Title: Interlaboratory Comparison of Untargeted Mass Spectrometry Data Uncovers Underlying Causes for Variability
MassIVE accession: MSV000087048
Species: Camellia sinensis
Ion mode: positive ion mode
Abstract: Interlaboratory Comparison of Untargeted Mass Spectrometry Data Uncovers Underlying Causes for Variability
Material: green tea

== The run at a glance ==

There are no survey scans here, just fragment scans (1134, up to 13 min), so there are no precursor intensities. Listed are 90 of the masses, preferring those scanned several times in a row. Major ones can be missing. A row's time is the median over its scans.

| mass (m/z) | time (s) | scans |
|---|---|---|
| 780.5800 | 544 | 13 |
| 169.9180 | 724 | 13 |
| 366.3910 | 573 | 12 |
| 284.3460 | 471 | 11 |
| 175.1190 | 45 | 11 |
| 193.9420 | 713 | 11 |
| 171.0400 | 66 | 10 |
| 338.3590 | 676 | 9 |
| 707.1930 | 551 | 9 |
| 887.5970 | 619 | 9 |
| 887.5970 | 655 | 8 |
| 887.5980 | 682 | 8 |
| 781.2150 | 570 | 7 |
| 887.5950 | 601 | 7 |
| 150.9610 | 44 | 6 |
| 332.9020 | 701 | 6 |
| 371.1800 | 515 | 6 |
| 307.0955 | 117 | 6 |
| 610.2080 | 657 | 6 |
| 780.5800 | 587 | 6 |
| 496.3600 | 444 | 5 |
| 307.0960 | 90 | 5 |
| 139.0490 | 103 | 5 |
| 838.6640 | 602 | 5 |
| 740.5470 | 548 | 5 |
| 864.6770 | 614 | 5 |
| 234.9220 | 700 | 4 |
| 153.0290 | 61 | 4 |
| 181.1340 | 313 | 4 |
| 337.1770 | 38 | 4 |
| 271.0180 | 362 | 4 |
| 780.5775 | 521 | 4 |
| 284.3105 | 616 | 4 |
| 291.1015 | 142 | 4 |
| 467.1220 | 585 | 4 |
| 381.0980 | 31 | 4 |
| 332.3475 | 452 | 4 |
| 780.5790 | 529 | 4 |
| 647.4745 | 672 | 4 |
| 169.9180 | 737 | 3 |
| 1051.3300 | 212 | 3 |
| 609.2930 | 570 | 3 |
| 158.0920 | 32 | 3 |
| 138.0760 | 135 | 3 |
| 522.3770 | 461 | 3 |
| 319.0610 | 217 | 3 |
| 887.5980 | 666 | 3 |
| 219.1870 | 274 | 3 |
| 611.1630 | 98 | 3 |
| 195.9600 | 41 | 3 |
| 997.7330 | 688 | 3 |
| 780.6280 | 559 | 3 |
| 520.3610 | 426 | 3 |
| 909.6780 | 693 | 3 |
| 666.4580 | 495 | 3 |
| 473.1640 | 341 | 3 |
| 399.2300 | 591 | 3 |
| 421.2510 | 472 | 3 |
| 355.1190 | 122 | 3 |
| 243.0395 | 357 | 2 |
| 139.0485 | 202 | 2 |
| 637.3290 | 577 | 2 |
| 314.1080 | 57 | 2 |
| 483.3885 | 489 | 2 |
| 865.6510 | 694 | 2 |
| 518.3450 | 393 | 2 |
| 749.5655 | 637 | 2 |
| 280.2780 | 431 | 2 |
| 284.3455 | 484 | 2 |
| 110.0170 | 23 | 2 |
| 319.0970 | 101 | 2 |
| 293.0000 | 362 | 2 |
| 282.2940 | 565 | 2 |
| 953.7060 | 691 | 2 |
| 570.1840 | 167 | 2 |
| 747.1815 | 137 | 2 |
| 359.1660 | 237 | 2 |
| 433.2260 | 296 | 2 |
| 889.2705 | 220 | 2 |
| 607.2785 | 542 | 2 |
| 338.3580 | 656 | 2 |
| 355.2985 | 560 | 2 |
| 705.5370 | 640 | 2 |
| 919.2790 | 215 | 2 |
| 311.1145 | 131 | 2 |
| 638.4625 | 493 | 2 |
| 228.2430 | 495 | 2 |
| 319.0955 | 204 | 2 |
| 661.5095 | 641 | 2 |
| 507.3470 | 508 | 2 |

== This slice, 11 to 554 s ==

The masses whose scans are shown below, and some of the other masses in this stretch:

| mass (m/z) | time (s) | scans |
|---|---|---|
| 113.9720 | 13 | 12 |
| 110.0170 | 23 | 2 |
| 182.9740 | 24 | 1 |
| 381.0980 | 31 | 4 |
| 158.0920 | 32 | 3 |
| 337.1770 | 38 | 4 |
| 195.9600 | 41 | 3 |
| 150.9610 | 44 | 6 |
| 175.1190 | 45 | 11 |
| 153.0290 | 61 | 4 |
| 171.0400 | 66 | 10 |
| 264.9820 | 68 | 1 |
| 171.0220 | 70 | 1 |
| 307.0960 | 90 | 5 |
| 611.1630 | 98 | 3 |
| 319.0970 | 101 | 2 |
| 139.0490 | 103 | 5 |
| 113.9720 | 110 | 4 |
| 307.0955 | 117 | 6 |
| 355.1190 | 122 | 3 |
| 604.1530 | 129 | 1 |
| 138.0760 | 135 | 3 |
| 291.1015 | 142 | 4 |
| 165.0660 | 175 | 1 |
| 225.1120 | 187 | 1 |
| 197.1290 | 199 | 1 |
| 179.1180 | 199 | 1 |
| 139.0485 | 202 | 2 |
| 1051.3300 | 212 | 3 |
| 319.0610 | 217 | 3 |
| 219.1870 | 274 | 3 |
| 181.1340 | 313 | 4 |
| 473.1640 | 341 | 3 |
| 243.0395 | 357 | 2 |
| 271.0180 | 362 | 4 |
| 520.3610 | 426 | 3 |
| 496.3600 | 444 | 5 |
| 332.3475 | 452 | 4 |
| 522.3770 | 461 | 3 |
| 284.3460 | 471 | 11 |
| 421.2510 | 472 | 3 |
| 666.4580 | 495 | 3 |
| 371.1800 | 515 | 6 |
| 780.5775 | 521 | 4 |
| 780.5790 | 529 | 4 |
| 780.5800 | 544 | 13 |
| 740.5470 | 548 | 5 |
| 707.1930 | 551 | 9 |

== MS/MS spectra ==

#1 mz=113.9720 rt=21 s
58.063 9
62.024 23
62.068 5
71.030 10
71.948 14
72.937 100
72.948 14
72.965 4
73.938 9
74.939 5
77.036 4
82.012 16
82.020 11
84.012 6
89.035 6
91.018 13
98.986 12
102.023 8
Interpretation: Likely inorganic or metal-containing ion. This scan alone may not settle the call. Estimated probability 0.78.

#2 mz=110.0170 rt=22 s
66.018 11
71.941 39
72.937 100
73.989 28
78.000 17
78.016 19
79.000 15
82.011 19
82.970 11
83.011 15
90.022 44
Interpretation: Likely inorganic or metal-containing ion. This scan alone may not settle the call. Estimated probability 0.78.

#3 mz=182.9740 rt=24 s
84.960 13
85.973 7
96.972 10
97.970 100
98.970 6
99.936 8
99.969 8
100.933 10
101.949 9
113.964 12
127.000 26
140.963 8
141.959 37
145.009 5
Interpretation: Likely inorganic or metal-containing ion. Estimated probability 0.80.

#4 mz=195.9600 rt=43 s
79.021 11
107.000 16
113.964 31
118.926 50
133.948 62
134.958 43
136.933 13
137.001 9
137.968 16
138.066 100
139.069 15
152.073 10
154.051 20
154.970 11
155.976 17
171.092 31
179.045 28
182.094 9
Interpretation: Likely chromium adduct ion: CrCH8N2O4S+. Estimated probability 0.67.

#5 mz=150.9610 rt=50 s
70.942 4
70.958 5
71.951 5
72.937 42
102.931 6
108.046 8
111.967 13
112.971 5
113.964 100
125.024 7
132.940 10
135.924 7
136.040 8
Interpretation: Likely inorganic or metal-containing ion. Estimated probability 0.80.

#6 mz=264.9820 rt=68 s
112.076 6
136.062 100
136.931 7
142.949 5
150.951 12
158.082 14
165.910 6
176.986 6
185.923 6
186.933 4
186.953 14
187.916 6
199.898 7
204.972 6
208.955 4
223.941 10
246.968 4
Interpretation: Likely inorganic or metal-containing ion. This scan alone may not settle the call. Estimated probability 0.78.

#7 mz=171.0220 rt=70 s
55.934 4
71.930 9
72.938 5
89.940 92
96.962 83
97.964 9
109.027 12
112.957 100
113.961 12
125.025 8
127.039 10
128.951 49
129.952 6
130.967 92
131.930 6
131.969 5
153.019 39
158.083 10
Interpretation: Likely inorganic or metal-containing ion. Estimated probability 0.80.

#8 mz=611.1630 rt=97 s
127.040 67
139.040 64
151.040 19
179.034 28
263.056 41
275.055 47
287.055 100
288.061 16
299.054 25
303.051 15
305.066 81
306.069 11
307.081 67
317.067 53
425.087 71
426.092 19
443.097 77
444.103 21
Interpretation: Ion formula probably C27H31O16+. This scan alone may not settle the call. Estimated probability 0.88.
Fragment ions:
127.040 = C6H7O3+
139.040 = C7H7O3+
151.040 = C8H7O3+
179.034 = C9H7O4+
263.056 = C13H11O6+
275.055 = C14H11O6+
287.055 = C15H11O6+
299.054 = C16H11O6+
303.051 = C15H11O7+
305.066 = C15H13O7+
307.081 = C15H15O7+
317.067 = C16H13O7+
443.097 = C22H19O10+

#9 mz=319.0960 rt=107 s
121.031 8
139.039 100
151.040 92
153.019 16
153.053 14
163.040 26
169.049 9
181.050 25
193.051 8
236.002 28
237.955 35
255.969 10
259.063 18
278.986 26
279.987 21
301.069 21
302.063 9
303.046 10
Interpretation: Likely calcium adduct ion: CaC17H20O2Na+. Estimated probability 0.55.

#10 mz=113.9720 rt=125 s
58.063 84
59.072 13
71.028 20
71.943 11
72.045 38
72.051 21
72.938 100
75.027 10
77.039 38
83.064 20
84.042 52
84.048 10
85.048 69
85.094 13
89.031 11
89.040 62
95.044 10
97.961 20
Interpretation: Likely inorganic or metal-containing ion. This scan alone may not settle the call. Estimated probability 0.78.

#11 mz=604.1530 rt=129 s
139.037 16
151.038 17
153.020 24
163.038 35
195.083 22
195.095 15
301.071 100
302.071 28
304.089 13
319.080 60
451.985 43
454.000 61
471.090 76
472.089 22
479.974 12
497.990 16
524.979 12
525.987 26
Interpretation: Ion formula probably C29H21F3N7O5+. Estimated probability 0.58.

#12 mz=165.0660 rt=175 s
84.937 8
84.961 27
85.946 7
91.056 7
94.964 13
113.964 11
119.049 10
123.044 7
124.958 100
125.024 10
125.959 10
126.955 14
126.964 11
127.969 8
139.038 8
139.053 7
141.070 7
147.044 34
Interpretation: Likely inorganic or metal-containing ion. This scan alone may not settle the call. Estimated probability 0.78.

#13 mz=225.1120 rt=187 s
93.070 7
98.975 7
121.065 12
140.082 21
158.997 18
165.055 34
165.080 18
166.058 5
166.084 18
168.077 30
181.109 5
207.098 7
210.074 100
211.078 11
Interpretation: Ion formula probably C12H17O4+. This scan alone may not settle the call.

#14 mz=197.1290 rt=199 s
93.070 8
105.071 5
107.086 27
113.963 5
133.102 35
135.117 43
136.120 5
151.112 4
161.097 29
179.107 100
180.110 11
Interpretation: Ion formula probably C10H17N2O2+.

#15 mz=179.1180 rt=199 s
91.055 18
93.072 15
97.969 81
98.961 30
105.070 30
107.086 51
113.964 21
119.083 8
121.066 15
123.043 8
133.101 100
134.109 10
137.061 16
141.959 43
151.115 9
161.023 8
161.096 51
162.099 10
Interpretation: Ion formula C10H15N2O+; adduct and structure open.

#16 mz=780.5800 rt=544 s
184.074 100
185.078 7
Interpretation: Ion formula probably C43H84NNaO7P+. Another ion of the same compound would help confirm this. Estimated probability 0.82.

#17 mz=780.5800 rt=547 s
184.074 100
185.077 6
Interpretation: Ion formula probably C43H84NNaO7P+. Another ion of the same compound would help confirm this. Estimated probability 0.52.

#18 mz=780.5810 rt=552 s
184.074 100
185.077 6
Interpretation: Ion formula probably C43H84NNaO7P+. Another ion of the same compound would help confirm this. Estimated probability 0.63.

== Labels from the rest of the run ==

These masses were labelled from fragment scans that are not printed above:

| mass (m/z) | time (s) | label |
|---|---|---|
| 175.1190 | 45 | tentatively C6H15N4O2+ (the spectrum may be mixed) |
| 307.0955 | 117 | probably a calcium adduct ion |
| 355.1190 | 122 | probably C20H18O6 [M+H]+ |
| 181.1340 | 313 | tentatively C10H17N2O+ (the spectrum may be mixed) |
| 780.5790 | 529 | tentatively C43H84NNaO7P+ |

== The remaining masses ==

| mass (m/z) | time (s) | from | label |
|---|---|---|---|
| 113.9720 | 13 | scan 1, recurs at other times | probably an inorganic or metal-containing ion (perhaps background, or a peak's tail) |
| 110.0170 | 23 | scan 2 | probably an inorganic or metal-containing ion |
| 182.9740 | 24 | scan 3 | probably an inorganic or metal-containing ion |
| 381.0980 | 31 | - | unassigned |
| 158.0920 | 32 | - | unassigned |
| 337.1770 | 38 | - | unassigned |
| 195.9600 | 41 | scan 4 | probably a chromium adduct ion |
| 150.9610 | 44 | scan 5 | probably an inorganic or metal-containing ion |
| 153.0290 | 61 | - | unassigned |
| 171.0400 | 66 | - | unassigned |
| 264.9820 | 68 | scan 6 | probably an inorganic or metal-containing ion |
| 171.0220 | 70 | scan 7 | probably an inorganic or metal-containing ion |
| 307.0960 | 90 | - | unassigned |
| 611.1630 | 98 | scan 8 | tentatively C27H31O16+ |
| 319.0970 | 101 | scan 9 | probably a calcium adduct ion |
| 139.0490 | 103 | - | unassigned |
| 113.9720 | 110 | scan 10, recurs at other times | probably an inorganic or metal-containing ion (perhaps background, or a peak's tail) |
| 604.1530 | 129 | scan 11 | tentatively C29H21F3N7O5+ |
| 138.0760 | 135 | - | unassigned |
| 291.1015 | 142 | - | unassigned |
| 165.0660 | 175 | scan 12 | probably an inorganic or metal-containing ion |
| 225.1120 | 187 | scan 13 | tentatively C12H17O4+ |
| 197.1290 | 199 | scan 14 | tentatively C10H17N2O2+ |
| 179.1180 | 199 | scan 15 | probably C10H15N2O+ |
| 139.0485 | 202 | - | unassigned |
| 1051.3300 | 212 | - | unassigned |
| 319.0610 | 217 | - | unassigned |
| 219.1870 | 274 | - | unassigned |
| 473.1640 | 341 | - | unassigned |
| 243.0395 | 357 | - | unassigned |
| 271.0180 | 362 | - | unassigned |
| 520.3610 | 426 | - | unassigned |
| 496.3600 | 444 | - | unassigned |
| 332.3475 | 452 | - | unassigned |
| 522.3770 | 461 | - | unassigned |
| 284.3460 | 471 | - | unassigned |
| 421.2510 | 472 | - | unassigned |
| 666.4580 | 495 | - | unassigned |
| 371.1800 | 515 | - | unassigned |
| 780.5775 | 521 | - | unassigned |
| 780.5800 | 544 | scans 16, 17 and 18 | tentatively C43H84NNaO7P+ |
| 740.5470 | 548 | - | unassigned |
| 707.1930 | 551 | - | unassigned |